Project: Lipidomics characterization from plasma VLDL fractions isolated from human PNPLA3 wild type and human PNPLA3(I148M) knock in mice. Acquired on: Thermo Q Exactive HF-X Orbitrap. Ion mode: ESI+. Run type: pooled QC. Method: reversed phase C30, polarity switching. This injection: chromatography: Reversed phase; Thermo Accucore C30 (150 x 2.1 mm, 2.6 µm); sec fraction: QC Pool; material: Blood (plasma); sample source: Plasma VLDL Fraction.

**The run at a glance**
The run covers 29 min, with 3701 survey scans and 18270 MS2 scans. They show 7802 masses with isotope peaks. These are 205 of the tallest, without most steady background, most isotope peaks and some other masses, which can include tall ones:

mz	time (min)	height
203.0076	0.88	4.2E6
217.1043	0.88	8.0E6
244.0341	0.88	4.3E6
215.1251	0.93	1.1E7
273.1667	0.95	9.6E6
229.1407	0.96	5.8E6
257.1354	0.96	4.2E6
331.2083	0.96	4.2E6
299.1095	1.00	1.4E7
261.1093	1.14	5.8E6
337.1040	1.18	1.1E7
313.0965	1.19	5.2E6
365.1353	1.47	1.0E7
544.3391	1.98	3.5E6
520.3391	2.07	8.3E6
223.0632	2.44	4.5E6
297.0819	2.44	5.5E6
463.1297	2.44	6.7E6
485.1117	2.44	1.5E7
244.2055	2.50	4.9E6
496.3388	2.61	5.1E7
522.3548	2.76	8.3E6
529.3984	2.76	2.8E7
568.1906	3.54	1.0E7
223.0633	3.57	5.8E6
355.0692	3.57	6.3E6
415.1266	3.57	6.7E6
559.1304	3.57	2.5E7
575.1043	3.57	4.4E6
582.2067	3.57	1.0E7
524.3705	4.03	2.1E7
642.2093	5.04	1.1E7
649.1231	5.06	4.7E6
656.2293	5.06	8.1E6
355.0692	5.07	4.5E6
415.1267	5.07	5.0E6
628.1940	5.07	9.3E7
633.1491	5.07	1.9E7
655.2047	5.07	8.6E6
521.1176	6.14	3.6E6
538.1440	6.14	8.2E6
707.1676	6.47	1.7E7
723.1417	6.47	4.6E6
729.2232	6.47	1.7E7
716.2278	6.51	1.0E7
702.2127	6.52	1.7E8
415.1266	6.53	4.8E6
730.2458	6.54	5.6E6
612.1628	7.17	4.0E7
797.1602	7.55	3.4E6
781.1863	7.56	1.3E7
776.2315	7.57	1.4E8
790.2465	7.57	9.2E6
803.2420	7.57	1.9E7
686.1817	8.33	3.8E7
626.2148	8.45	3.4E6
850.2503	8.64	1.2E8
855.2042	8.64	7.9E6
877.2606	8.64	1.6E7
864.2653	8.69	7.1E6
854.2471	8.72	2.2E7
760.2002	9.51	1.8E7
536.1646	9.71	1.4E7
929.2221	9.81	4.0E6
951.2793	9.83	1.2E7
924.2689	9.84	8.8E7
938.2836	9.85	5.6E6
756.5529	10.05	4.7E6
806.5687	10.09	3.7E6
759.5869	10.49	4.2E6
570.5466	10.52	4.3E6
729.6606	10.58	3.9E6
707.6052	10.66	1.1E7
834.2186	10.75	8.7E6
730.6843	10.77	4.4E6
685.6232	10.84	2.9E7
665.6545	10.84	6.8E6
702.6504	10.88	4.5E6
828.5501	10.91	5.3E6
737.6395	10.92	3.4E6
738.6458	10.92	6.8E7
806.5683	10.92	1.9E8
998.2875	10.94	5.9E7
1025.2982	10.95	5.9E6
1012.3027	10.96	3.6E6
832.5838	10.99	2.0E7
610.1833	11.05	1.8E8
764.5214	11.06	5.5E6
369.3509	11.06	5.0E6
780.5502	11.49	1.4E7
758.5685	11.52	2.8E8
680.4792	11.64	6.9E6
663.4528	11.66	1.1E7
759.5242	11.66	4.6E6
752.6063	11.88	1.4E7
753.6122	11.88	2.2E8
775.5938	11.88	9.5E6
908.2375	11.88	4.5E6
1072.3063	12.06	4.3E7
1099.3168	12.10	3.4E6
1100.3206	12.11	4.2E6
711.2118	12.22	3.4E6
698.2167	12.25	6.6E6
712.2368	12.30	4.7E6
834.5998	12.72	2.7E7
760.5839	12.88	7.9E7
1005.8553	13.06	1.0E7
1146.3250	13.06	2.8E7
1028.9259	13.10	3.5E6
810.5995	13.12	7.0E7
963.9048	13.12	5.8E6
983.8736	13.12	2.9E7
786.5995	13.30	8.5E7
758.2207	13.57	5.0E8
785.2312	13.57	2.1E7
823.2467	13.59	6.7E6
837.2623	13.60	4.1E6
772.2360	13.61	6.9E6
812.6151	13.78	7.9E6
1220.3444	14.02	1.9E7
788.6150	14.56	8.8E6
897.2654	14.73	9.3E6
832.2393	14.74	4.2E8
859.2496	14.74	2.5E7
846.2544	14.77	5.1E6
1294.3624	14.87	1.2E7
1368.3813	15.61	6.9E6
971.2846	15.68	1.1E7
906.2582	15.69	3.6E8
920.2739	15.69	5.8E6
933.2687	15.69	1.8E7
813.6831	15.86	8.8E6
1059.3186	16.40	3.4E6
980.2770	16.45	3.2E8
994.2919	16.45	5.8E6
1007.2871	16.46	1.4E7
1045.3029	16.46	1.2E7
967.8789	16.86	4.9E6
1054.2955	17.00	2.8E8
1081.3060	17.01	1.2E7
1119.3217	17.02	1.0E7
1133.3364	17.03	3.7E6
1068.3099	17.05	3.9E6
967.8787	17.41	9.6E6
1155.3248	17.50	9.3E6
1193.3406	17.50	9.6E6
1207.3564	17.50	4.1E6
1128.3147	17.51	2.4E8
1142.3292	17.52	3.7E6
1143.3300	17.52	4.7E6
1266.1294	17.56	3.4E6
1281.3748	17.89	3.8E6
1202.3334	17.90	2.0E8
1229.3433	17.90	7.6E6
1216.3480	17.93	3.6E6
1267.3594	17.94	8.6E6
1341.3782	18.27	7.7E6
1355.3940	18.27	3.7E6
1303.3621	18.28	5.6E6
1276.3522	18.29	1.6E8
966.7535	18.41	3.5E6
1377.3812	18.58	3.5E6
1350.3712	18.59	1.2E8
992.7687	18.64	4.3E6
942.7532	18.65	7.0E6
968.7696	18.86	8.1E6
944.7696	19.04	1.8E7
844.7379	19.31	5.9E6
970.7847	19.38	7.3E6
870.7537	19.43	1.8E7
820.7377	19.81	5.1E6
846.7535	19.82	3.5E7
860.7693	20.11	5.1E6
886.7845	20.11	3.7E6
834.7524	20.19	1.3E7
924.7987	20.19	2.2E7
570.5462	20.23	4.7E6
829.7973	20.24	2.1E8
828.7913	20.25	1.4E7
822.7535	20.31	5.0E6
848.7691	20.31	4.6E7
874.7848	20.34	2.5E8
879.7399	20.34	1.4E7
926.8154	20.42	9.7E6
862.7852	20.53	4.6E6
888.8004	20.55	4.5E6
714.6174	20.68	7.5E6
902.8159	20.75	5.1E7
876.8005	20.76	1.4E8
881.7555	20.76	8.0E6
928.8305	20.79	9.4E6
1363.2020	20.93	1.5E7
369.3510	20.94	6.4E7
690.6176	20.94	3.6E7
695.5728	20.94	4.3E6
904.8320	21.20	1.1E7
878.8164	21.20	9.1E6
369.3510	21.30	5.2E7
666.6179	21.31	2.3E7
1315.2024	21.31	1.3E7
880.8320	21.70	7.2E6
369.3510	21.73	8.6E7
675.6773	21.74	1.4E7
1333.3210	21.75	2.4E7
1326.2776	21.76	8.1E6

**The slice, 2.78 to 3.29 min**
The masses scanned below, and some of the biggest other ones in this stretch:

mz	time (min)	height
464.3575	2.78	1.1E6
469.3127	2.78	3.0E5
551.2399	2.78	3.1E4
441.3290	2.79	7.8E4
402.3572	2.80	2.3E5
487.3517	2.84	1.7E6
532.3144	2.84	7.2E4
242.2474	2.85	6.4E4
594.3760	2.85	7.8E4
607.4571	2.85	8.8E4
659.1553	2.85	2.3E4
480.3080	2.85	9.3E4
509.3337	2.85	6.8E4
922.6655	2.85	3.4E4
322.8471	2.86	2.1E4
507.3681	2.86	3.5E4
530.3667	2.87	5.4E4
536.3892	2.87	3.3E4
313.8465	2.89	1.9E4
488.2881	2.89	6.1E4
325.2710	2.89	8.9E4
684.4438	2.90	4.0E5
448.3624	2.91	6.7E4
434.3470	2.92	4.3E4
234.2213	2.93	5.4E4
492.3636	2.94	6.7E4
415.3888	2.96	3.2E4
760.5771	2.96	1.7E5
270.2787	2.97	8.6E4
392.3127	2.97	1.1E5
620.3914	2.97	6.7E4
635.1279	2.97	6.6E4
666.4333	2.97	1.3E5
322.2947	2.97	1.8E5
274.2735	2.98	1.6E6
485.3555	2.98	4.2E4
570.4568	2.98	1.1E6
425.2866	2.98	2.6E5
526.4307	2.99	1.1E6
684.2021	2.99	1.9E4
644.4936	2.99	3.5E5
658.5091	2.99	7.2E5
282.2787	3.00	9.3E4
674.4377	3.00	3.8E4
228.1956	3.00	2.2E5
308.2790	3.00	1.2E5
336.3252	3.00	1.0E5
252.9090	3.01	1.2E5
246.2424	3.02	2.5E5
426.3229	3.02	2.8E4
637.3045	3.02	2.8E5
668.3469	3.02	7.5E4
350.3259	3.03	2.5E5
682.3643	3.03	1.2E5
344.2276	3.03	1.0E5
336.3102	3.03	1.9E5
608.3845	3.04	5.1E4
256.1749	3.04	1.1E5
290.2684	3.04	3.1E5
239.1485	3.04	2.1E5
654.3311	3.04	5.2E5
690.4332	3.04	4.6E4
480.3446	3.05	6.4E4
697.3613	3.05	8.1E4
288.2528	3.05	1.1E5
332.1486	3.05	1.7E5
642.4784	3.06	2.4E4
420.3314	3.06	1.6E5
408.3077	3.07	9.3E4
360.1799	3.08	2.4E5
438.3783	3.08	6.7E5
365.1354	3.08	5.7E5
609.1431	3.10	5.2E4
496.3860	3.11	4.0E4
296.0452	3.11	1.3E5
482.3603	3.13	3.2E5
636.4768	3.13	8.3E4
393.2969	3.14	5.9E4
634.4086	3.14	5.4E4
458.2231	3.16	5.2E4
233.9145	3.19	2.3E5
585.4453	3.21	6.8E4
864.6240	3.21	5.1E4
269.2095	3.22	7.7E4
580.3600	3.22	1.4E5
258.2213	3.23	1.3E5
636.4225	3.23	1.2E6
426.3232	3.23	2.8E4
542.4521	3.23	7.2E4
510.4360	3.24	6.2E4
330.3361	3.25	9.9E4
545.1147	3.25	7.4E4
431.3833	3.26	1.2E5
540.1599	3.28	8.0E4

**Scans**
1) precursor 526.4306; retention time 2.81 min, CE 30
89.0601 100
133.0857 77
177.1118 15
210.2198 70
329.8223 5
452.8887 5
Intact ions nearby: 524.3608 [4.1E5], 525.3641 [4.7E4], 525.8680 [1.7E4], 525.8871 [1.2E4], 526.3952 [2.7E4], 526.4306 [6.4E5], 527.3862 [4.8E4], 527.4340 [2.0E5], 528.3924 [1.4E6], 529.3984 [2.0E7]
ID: Likely formula C27H56O8 ([M+NH4]+, ion C27H60NO8+).
Possible structures for C27H56O8 [M+NH4]+ (probability): CCCCCCCCCCCCCOCCOCCOCCOCCOCCOCCOCCO (0.19) | CCCCCCCCCCCC(C)OCCOCCOCCOCCOCCOCCOCCO (in silico) (0.10) | something else (0.71)

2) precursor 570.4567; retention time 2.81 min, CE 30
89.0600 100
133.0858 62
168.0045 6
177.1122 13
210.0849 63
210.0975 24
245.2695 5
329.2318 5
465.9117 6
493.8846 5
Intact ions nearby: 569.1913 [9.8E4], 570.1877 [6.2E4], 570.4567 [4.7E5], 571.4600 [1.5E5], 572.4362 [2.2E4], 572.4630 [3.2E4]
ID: Tentative composition C29H64NO9+.
Peaks: 89.0600 = C4H9O2+ | 133.0858 = C6H13O3+ | 177.1122 = C8H17O4+ | 210.0975 = C7H16NO6+

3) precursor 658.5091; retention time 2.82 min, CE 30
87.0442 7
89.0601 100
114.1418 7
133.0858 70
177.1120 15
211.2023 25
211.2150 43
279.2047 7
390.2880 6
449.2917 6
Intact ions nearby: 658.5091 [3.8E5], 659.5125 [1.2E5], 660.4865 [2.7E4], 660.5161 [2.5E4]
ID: Tentative composition C33H72NO11+. The call may need more than this one scan.
Possible structures for C33H68O11 [M+NH4]+ (probability): C13-Alcohol-10-ethoxylate, CCCCCCCCCCCCCOCCOCCOCCOCCOCCOCCOCCOCCOCCOCCO (0.16) | something else (0.84)
Peaks: 87.0442 = C4H7O2+ | 89.0601 = C4H9O2+ | 133.0858 = C6H13O3+ | 177.1120 = C8H17O4+

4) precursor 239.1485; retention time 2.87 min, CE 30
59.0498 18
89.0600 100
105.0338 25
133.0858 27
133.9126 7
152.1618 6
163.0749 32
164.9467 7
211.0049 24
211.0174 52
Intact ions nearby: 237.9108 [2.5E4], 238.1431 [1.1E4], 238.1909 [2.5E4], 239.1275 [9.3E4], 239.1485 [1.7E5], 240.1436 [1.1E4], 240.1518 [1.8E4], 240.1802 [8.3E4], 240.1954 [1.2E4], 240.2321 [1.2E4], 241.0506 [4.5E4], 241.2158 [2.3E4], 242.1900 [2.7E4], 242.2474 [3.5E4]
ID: [M+H]+ of C10H22O6; best candidate, uncertain: pentaethylene glycol, OCCOCCOCCOCCOCCO. The call may need more than this one scan.
Possible structures for C10H22O6 [M+H]+ (probability): pentaethylene glycol, OCCOCCOCCOCCOCCO (0.60) | something else (0.40)
Peaks: 59.0498 = C3H7O+ (loss of C7H16O5) | 89.0600 = C4H9O2+ (loss of C6H14O4) | 105.0338 = C7H5O+ | 133.0858 = C6H13O3+ (loss of C4H10O3)

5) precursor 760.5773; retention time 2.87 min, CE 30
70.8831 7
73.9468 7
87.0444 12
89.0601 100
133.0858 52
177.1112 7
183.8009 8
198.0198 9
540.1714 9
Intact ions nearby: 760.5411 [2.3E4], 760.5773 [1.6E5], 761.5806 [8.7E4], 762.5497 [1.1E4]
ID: Tentatively CCCCCCCCCCCCCCOCCOCCOCCOCCOCCOCCOCCOCCOCCOCCOCCOCCO or a related isomer (C38H78O13, [M+NH4]+). Class: Organooxygen compounds.
Possible structures for C38H78O13 [M+NH4]+ (probability): CCCCCCCCCCCCCCOCCOCCOCCOCCOCCOCCOCCOCCOCCOCCOCCOCCO (0.37) | something else (0.63)
Peaks: 87.0444 = C4H7O2+ | 89.0601 = C4H9O2+ | 133.0858 = C6H13O3+

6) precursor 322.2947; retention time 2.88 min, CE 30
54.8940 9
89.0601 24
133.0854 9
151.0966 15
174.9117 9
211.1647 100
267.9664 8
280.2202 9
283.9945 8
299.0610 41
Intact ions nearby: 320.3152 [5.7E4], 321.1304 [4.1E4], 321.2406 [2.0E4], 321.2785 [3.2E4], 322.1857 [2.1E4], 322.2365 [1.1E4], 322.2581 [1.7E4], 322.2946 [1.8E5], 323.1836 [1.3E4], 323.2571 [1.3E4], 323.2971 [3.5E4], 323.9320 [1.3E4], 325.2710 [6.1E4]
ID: Reads as siloxane background ion. A better scan would help confirm this.

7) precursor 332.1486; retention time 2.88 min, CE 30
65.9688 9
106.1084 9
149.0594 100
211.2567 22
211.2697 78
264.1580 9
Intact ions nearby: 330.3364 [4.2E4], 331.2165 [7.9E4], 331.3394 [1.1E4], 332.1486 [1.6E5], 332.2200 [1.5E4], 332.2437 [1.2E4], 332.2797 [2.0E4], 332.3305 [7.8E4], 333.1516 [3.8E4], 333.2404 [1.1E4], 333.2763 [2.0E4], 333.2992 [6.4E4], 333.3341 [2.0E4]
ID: Tentative composition C18H22NO5+.
Peaks: 149.0594 = C9H9O2+ (loss of C9H13NO3)

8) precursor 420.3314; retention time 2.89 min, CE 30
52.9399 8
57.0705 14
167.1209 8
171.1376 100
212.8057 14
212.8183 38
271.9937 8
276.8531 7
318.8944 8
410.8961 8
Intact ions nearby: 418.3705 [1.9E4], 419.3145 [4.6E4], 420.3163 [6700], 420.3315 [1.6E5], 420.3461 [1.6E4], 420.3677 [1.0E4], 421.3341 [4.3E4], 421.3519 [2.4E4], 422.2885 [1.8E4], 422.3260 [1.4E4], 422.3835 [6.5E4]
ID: Tentative composition C22H46NO6+.
Possible structures for C22H42O6 [M+NH4]+ (probability): Triethylene glycol bis(2-ethylhexanoate), CCCCC(CC)C(=O)OCCOCCOCCOC(=O)C(CC)CCCC (0.16) | something else (0.84)
Peaks: 57.0705 = C4H9+ | 171.1376 = C10H19O2+

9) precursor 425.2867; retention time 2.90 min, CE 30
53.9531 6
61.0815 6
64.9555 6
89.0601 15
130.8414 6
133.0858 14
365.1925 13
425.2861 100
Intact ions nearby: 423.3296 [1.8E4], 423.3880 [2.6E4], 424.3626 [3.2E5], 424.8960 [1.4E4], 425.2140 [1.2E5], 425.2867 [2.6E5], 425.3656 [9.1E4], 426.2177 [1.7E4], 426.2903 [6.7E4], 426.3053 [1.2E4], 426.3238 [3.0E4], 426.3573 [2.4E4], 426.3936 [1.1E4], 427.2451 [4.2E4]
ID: Tentatively Span 40, CCCCCCCCCCCCCCCC(=O)OCC(O)C1OCC(O)C1O or a related isomer (C22H42O6, [M+Na]+).

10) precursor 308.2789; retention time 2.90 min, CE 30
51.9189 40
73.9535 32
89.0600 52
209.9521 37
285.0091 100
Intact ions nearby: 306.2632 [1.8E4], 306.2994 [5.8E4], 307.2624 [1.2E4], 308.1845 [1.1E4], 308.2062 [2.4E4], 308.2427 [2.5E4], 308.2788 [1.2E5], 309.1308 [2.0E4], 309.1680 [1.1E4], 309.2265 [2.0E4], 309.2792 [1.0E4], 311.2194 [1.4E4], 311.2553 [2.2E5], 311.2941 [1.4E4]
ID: Tentative composition C16H38NO4+. This ion alone may not settle the call. Much of the strong signal is not assigned to this ion.

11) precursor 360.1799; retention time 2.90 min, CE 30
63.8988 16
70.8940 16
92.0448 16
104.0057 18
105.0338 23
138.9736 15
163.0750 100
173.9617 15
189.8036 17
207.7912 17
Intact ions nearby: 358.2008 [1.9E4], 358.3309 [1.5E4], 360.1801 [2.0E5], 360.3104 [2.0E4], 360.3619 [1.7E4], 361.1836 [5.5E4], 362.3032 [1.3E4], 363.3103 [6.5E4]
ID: Tentative composition C20H26NO5+. Much of the strong signal is not assigned to this ion.

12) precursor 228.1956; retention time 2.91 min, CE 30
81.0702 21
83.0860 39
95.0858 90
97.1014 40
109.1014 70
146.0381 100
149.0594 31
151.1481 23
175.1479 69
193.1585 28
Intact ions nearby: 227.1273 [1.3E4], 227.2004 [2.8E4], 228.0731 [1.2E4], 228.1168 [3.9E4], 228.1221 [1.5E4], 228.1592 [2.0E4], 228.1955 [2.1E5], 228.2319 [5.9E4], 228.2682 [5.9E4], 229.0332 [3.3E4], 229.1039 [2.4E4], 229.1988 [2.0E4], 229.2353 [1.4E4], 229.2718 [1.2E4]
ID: The ion is C13H26NO2+. The spectrum may be mixed.
Peaks: 81.0702 = C6H9+ (loss of C7H17NO2) | 83.0860 = C6H11+ (loss of C7H15NO2) | 95.0858 = C7H11+ (loss of C6H15NO2) | 97.1014 = C7H13+ (loss of C6H13NO2) | 109.1014 = C8H13+ (loss of C5H13NO2) | 151.1481 = C11H19+ (loss of C2H7NO2) | 175.1479 = C13H19+ (loss of 2 H2O + NH3) | 193.1585 = C13H21O+ (loss of H2O + NH3)

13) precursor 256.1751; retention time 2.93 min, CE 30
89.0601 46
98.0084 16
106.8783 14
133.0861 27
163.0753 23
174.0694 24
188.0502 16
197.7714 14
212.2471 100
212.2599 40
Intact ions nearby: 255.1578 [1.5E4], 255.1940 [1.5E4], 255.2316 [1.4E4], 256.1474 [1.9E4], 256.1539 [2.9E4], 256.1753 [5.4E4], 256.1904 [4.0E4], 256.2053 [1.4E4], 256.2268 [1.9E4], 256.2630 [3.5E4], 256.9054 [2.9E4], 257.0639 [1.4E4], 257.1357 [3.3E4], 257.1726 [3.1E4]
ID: Tentative composition C10H26NO6+. Much of the strong signal is not assigned to this ion. The spectrum may be mixed.

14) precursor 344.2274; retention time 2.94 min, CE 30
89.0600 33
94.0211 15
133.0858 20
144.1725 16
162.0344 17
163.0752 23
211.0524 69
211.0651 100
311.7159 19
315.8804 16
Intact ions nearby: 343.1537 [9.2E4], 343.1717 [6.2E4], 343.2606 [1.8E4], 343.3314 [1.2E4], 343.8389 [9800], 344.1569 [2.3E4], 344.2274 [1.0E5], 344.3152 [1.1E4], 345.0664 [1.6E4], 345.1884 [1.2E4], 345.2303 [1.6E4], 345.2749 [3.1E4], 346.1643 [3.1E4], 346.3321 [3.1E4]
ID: Tentative composition C14H34NO8+. Much of the strong signal is not assigned to this ion.

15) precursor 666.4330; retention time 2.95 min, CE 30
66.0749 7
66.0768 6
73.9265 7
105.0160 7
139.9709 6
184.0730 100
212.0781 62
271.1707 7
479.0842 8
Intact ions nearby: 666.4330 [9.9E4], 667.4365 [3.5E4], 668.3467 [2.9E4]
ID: Tentative composition C33H65NO10P+.
Peaks: 184.0730 = C5H15NO4P+

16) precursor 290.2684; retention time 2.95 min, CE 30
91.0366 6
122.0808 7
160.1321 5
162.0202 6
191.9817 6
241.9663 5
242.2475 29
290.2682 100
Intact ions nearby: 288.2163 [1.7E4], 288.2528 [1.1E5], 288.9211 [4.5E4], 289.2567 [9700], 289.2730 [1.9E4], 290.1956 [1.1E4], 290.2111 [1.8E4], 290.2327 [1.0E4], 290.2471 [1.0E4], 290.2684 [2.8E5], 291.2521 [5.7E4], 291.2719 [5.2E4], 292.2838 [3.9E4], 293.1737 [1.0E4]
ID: Tentative composition C16H36NO3+.
Possible structures for C16H32O3 [M+NH4]+ (probability): 16-hydroxypalmitic acid, O=C(O)CCCCCCCCCCCCCCCO (0.11) | something else (0.89)
Peaks: 122.0808 = C4H12NO3+ (loss of C12H24) | 242.2475 = C15H32NO+ (loss of CH4O2) | 290.2682 = C16H36NO3+ precursor

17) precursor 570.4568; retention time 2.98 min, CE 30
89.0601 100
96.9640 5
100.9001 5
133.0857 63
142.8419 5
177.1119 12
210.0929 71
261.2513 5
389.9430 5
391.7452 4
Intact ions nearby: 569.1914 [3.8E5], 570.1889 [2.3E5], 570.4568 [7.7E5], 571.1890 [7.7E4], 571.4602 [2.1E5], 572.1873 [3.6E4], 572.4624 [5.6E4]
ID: Likely formula C29H60O9 ([M+NH4]+, ion C29H64NO9+). Class: Organooxygen compounds. A better scan would help confirm this.
Possible structures for C29H60O9 [M+NH4]+ (probability): CCCCCCCCCCCC(C)OCCOCCOCCOCCOCCOCCOCCOCCO (0.23) | CCCCCCCCCCCCCOCCOCCOCCOCCOCCOCCOCCOCCO (0.13) | CCCCCCCCCCC(CC)OCCOCCOCCOCCOCCOCCOCCOCCO (in silico) (0.03) | CCCCCCC(CCCCCC)OCCOCCOCCOCCOCCOCCOCCOCCO (in silico) (0.03) | something else (0.58)
Peaks: 89.0601 = C4H9O2+ | 133.0857 = C6H13O3+ | 177.1119 = C8H17O4+

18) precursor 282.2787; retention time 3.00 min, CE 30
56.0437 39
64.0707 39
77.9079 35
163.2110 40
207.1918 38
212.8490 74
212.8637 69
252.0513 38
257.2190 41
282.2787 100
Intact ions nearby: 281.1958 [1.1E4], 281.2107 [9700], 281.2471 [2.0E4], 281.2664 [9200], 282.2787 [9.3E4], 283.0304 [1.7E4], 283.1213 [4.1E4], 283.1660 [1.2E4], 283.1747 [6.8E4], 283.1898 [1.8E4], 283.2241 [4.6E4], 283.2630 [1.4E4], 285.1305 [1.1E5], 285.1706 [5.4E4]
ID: Tentative composition C18H36NO+. Possibly formed in the source. Much of the strong signal is not assigned to this ion.

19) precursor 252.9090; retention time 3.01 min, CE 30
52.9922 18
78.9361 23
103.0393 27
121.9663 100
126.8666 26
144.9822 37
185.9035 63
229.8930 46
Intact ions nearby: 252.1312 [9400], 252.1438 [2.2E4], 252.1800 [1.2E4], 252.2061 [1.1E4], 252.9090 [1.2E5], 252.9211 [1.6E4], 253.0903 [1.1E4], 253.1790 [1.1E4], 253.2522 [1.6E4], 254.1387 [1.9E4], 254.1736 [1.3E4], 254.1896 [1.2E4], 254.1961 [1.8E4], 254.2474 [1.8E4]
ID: Reads as inorganic or metal-containing ion.

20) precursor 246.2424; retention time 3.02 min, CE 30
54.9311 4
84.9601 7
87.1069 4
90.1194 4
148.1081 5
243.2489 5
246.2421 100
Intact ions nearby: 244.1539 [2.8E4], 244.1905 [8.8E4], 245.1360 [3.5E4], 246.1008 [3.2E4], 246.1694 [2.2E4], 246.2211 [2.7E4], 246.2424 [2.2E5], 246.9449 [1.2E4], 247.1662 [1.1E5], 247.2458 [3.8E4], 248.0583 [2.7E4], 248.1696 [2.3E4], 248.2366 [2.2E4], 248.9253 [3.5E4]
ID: Tentative composition C14H32NO2+.

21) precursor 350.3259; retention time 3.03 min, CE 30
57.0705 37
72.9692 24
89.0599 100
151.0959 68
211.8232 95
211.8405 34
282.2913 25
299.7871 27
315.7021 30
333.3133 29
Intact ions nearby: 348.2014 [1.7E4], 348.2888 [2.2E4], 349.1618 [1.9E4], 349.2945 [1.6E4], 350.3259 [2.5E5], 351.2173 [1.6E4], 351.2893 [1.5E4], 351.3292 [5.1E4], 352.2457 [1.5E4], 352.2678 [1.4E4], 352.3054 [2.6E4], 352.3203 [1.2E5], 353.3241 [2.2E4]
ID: Tentatively 2-[2-(2-tridecoxyethoxy)ethoxy]ethanol, CCCCCCCCCCCCCOCCOCCOCCO or a related isomer (C19H40O4, [M+NH4]+). Much of the strong signal is not assigned to this ion.

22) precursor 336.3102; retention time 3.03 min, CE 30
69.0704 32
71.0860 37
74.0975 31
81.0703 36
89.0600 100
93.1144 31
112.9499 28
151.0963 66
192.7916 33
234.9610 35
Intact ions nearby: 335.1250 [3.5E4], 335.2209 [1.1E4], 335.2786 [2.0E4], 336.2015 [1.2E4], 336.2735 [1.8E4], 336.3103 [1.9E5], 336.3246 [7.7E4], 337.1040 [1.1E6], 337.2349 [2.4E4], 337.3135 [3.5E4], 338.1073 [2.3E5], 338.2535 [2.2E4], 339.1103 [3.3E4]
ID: Tentatively Triethylene Glycol Monododecyl Ether, CCCCCCCCCCCCOCCOCCOCCO or a related isomer (C18H38O4, [M+NH4]+).
Peaks: 69.0704 = C5H9+ | 71.0860 = C5H11+ | 81.0703 = C6H9+ | 151.0963 = C6H15O4+ (loss of C12H27N)

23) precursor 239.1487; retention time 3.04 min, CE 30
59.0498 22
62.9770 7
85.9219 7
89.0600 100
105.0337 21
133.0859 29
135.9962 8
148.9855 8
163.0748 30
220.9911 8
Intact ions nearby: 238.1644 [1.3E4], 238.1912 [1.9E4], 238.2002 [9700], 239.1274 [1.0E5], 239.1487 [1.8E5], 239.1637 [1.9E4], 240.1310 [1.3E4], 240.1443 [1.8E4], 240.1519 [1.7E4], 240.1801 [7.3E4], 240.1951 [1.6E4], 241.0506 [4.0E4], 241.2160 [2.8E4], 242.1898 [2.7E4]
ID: Likely formula C10H22O6 ([M+H]+, ion C10H23O6+). Class: Organooxygen compounds.
Peaks: 59.0498 = C3H7O+ (loss of C7H16O5) | 89.0600 = C4H9O2+ (loss of C6H14O4) | 105.0337 = C7H5O+ | 133.0859 = C6H13O3+ (loss of C4H10O3)

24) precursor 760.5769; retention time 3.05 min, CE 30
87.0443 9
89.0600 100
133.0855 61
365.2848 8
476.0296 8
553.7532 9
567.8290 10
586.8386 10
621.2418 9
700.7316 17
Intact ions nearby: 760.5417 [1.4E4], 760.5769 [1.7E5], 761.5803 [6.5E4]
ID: Likely formula C38H78O13 ([M+NH4]+, ion C38H82NO13+). Class: Organooxygen compounds.
Possible structures for C38H78O13 [M+NH4]+ (probability): CCCCCCCCCCCCCCOCCOCCOCCOCCOCCOCCOCCOCCOCCOCCOCCOCCO (0.36) | something else (0.64)
Peaks: 87.0443 = C4H7O2+ | 89.0600 = C4H9O2+ | 133.0855 = C6H13O3+ | 365.2848 = C26H37O+

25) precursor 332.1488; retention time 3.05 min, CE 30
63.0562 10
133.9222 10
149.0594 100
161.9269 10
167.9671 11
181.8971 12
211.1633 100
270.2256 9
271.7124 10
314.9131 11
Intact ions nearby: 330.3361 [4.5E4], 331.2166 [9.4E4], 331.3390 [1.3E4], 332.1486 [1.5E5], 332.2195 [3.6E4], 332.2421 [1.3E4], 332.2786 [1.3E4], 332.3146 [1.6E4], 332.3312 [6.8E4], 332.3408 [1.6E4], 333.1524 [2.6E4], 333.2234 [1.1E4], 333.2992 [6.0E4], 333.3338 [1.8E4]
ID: Tentative composition C18H22NO5+. The spectrum may be mixed.

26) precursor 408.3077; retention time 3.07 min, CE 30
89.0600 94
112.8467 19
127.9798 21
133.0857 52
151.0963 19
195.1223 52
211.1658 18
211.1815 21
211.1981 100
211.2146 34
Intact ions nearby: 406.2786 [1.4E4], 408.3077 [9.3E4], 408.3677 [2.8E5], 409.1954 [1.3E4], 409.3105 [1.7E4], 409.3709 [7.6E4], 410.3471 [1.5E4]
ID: By mass alone: 133.0857 C6H13O3+, 89.0600 C4H9O2+. The spectrum may be mixed.

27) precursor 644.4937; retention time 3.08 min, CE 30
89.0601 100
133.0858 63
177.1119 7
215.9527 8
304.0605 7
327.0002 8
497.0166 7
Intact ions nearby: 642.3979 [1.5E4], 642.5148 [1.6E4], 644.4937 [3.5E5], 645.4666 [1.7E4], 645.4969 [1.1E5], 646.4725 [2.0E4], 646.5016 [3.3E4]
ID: Likely formula C32H66O11 ([M+NH4]+, ion C32H70NO11+). Class: Organooxygen compounds.
Possible structures for C32H66O11 [M+NH4]+ (probability): CCCCCCCCCCCCOCCOCCOCCOCCOCCOCCOCCOCCOCCOCCO (0.20) | CC(C)CC(C)CC(CC(C)C)OCCOCCOCCOCCOCCOCCOCCOCCOCCOCCO (0.06) | CCCCCCCCCCC(C)OCCOCCOCCOCCOCCOCCOCCOCCOCCOCCO (in silico) (0.04) | something else (0.70)
Peaks: 89.0601 = C4H9O2+ | 133.0858 = C6H13O3+ | 177.1119 = C8H17O4+

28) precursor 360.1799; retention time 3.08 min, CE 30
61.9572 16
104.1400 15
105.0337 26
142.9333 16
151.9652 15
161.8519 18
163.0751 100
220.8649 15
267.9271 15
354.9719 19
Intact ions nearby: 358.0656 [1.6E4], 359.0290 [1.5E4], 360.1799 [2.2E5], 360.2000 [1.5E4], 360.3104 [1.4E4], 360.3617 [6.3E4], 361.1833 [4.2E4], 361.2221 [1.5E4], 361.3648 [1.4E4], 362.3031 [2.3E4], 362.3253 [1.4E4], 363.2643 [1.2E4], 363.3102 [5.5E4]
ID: Tentative composition C20H26NO5+.

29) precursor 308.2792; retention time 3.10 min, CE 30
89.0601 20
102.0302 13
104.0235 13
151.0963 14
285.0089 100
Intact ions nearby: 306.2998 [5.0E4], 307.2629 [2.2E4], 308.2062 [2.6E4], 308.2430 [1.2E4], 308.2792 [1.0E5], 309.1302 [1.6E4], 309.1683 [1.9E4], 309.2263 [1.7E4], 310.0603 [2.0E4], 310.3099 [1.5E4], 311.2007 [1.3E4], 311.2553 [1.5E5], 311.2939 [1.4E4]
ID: Tentative composition C16H38NO4+. This ion alone may not settle the call. Much of the strong signal is not assigned to this ion.

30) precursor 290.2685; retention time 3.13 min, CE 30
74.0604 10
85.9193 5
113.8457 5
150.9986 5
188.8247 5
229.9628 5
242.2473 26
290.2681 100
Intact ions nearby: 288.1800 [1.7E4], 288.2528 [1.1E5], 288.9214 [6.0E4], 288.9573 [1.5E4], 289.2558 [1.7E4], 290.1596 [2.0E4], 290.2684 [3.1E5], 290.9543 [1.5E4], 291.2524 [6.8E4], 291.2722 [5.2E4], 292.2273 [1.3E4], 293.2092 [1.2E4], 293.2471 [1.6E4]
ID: The ion is C16H36NO3+.
Peaks: 74.0604 = C3H8NO+ | 242.2473 = C15H32NO+ (loss of CH4O2) | 290.2681 = C16H36NO3+ precursor

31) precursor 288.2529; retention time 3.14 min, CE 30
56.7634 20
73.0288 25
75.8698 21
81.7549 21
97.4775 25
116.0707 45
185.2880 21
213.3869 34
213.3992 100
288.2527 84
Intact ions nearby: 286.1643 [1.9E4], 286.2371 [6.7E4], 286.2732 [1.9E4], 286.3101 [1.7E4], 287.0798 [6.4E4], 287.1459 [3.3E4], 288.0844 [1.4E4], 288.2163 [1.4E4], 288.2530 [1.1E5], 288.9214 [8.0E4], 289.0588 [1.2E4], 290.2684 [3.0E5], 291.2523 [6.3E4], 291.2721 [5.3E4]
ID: The ion is C16H34NO3+. Much of the strong signal is not assigned to this ion.

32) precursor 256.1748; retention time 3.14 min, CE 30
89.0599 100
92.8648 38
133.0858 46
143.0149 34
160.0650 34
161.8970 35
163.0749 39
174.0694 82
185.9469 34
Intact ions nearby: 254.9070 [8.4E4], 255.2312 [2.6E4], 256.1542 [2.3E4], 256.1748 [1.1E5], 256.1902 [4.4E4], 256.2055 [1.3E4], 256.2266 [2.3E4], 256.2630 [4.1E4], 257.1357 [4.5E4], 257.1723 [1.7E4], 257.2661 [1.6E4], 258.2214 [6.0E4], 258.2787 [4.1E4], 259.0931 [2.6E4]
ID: The ion is C10H26NO6+. This ion alone may not settle the call. The spectrum may be mixed.

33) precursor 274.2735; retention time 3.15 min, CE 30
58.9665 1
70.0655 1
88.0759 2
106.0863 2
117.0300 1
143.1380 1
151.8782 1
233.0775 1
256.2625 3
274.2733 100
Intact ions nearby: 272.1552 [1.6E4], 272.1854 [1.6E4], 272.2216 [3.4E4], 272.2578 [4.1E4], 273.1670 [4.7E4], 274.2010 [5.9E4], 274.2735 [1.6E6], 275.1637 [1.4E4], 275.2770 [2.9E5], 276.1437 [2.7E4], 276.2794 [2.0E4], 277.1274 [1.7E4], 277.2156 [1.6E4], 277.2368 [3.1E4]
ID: Likely formula C16H35NO2 ([M+H]+, ion C16H36NO2+).

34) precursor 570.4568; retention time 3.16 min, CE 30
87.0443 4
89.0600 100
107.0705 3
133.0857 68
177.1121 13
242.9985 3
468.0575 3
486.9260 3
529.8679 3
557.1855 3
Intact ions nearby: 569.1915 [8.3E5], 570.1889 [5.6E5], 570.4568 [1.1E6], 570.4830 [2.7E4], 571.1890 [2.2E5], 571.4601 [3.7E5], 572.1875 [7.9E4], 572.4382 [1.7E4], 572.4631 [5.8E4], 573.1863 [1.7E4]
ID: Likely formula C29H60O9 ([M+NH4]+, ion C29H64NO9+). Class: Organooxygen compounds.
Possible structures for C29H60O9 [M+NH4]+ (probability): CCCCCCCCCCCC(C)OCCOCCOCCOCCOCCOCCOCCOCCO (0.26) | CCCCCCCCCCCCCOCCOCCOCCOCCOCCOCCOCCOCCO (0.14) | CCCCCCCCCCC(CC)OCCOCCOCCOCCOCCOCCOCCOCCO (in silico) (0.04) | CCCCCCC(CCCCCC)OCCOCCOCCOCCOCCOCCOCCOCCO (in silico) (0.03) | something else (0.53)
Peaks: 89.0600 = C4H9O2+ | 133.0857 = C6H13O3+ | 177.1121 = C8H17O4+

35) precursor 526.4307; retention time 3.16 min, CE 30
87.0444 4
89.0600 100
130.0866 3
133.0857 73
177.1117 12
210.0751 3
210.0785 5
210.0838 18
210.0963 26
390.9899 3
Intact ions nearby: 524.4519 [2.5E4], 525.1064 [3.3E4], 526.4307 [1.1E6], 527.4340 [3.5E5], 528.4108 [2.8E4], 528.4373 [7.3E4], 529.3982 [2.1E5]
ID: Likely formula C27H56O8 ([M+NH4]+, ion C27H60NO8+). Class: Organooxygen compounds.
Possible structures for C27H56O8 [M+NH4]+ (probability): CCCCCCCCCCCCCOCCOCCOCCOCCOCCOCCOCCO (0.19) | CCCCCCCCCCCC(C)OCCOCCOCCOCCOCCOCCOCCO (in silico) (0.10) | something else (0.71)
Peaks: 87.0444 = C4H7O2+

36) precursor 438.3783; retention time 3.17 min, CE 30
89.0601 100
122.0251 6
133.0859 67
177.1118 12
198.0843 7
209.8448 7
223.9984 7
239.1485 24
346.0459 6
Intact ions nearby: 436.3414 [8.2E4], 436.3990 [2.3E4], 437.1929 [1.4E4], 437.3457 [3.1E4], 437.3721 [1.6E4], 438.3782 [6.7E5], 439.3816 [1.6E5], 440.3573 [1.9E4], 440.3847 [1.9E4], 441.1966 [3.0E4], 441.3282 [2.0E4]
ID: Likely formula C23H48O6 ([M+NH4]+, ion C23H52NO6+).
Possible structures for C23H48O6 [M+NH4]+ (probability): 2-[2-[2-[2-(2-tridecoxyethoxy)ethoxy]ethoxy]ethoxy]ethanol, CCCCCCCCCCCCCOCCOCCOCCOCCOCCO (0.13) | CCCCCCCCCCCC(C)OCCOCCOCCOCCOCCO (in silico) (0.08) | CCCCCCCC(CCCCC)OCCOCCOCCOCCOCCO (0.03) | something else (0.76)
Peaks: 239.1485 = C10H23O6+ (loss of C13H29N)

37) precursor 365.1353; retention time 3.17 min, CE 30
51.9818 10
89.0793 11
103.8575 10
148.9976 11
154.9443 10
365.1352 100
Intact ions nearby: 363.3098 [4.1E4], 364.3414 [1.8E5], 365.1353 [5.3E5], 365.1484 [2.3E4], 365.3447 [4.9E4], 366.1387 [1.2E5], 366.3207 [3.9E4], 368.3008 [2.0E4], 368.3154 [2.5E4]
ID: Tentative composition C20H22NaO5+. This ion alone may not settle the call.

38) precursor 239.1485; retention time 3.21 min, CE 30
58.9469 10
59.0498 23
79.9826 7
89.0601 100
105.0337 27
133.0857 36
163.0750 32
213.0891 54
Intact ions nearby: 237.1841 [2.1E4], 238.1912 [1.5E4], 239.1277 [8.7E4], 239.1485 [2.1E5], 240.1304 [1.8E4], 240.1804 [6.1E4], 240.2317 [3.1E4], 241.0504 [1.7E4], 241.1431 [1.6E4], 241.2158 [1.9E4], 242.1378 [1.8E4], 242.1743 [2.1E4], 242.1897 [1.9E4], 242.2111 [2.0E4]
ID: Likely formula C10H22O6 ([M+H]+, ion C10H23O6+). Class: Organooxygen compounds.
Peaks: 59.0498 = C3H7O+ (loss of C7H16O5) | 89.0601 = C4H9O2+ (loss of C6H14O4) | 105.0337 = C7H5O+ | 133.0857 = C6H13O3+ (loss of C4H10O3)

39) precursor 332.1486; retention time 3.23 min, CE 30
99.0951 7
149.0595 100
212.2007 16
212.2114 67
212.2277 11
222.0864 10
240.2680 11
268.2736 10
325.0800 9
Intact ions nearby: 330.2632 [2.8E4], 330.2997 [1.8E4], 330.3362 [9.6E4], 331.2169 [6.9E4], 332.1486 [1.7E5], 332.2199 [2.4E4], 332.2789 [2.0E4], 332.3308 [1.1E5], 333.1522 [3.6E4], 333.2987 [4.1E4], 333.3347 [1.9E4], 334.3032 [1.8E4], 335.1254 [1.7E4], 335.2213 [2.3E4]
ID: Tentative composition C18H22NO5+.

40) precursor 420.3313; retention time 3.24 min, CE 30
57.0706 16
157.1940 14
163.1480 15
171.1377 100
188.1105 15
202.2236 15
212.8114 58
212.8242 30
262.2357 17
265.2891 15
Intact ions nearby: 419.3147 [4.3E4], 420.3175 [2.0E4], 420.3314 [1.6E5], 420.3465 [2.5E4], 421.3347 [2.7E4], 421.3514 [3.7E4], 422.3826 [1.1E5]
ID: Tentative composition C22H46NO6+.

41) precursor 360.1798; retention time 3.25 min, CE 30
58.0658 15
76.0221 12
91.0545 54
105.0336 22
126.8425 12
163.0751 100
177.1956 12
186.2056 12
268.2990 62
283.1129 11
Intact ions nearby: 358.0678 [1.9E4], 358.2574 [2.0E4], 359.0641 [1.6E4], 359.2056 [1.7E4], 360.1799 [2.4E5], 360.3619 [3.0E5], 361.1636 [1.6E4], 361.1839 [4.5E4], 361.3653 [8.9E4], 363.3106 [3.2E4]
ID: Tentative composition C20H26NO5+. This ion alone may not settle the call. The spectrum may be mixed.
Peaks: 91.0545 = C7H7+ | 105.0336 = C7H5O+ | 163.0751 = C10H11O2+ (loss of C10H15NO3)

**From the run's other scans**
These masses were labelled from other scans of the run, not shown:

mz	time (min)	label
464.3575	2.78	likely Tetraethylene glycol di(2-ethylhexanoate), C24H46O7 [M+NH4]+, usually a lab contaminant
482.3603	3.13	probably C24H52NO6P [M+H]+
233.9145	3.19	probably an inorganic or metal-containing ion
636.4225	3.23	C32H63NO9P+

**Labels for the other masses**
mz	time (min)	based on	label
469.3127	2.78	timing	probably [M+Na]+ of the molecule that gives 464.3575 (likely Tetraethylene glycol di(2-ethylhexanoate)), usually a lab contaminant
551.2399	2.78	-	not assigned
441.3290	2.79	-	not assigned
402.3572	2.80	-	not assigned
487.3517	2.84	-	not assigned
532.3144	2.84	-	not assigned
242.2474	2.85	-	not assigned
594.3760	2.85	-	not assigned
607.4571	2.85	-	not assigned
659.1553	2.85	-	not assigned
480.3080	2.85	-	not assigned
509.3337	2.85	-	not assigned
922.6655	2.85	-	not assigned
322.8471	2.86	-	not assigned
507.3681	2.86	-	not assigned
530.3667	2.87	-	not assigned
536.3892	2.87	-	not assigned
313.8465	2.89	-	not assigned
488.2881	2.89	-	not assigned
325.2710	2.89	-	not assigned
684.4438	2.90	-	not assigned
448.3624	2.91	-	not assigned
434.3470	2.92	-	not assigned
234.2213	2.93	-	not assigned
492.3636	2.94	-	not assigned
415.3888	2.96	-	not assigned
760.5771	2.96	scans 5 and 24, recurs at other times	tentatively CCCCCCCCCCCCCCOCCOCCOCCOCCOCCOCCOCCOCCOCCOCCOCCOCCO or an isomer, C38H78O13 [M+NH4]+, usually a lab contaminant (perhaps background, or a peak's tail)
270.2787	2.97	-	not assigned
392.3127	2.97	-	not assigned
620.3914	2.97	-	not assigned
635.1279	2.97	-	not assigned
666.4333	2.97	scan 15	tentatively C33H65NO10P+
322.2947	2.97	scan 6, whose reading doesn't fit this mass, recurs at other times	not assigned (perhaps background, or a peak's tail)
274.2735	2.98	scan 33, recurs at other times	probably C16H35NO2 [M+H]+ (perhaps background, or a peak's tail)
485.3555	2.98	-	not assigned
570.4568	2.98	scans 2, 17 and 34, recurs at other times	probably C29H60O9 [M+NH4]+ (perhaps background, or a peak's tail)
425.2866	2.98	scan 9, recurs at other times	tentatively Span 40 or an isomer, C22H42O6 [M+Na]+, usually a lab contaminant (perhaps background, or a peak's tail)
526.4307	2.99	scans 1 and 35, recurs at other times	probably C27H56O8 [M+NH4]+ (perhaps background, or a peak's tail)
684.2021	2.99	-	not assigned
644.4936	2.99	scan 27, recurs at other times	probably C32H66O11 [M+NH4]+ (perhaps background, or a peak's tail)
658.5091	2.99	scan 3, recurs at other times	tentatively C33H72NO11+ (perhaps background, or a peak's tail)
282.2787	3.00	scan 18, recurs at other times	tentatively C18H36NO+ (the spectrum may be mixed) (perhaps background, or a peak's tail)
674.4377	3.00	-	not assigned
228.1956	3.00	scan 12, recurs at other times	C13H26NO2+ (the spectrum may be mixed) (perhaps background, or a peak's tail)
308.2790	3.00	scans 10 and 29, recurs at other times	tentatively C16H38NO4+ (the spectrum may be mixed) (perhaps background, or a peak's tail)
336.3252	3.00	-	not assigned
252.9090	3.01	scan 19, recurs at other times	probably an inorganic or metal-containing ion (perhaps background, or a peak's tail)
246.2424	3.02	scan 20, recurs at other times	tentatively C14H32NO2+ (perhaps background, or a peak's tail)
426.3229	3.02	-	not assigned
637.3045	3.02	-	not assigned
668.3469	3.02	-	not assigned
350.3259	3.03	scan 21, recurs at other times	tentatively 2-[2-(2-tridecoxyethoxy)ethoxy]ethanol or an isomer, C19H40O4 [M+NH4]+ (the spectrum may be mixed), usually a lab contaminant (perhaps background, or a peak's tail)
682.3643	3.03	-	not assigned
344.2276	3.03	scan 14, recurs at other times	tentatively C14H34NO8+ (the spectrum may be mixed) (perhaps background, or a peak's tail)
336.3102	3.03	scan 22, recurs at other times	tentatively Triethylene Glycol Monododecyl Ether or an isomer, C18H38O4 [M+NH4]+, usually a lab contaminant (perhaps background, or a peak's tail)
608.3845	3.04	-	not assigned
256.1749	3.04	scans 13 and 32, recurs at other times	tentatively C10H26NO6+ (the spectrum may be mixed) (perhaps background, or a peak's tail)
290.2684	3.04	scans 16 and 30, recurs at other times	tentatively C16H36NO3+ (perhaps background, or a peak's tail)
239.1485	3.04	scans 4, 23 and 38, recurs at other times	tentatively pentaethylene glycol, C10H22O6 [M+H]+, usually a lab contaminant (perhaps background, or a peak's tail)
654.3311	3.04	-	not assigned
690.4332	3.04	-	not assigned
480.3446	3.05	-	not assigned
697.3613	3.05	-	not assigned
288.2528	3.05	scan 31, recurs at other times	probably C16H34NO3+ (the spectrum may be mixed) (perhaps background, or a peak's tail)
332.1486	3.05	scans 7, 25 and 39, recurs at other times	tentatively C18H22NO5+ (perhaps background, or a peak's tail)
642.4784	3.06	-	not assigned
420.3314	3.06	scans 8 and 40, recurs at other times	tentatively C22H46NO6+ (perhaps background, or a peak's tail)
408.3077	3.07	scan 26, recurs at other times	not assigned (perhaps background, or a peak's tail)
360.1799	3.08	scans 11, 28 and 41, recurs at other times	tentatively C20H26NO5+ (the spectrum may be mixed) (perhaps background, or a peak's tail)
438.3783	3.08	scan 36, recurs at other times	probably C23H48O6 [M+NH4]+ (perhaps background, or a peak's tail)
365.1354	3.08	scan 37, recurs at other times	tentatively C20H22NaO5+ (perhaps background, or a peak's tail)
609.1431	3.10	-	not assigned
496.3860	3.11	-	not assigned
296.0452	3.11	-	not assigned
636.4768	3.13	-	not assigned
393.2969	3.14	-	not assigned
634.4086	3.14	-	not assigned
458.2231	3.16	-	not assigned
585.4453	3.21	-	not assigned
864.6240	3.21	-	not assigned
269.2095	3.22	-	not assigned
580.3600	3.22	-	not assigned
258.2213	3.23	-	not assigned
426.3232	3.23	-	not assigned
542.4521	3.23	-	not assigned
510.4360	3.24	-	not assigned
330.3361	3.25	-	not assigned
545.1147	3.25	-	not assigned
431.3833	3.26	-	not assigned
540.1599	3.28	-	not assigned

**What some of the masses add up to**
- At 2.78 min, 2 masses probably come from one molecule, likely Tetraethylene glycol di(2-ethylhexanoate) (C24H46O7), usually a lab contaminant: 464.3575 [M+NH4]+ and 469.3127 [M+Na]+.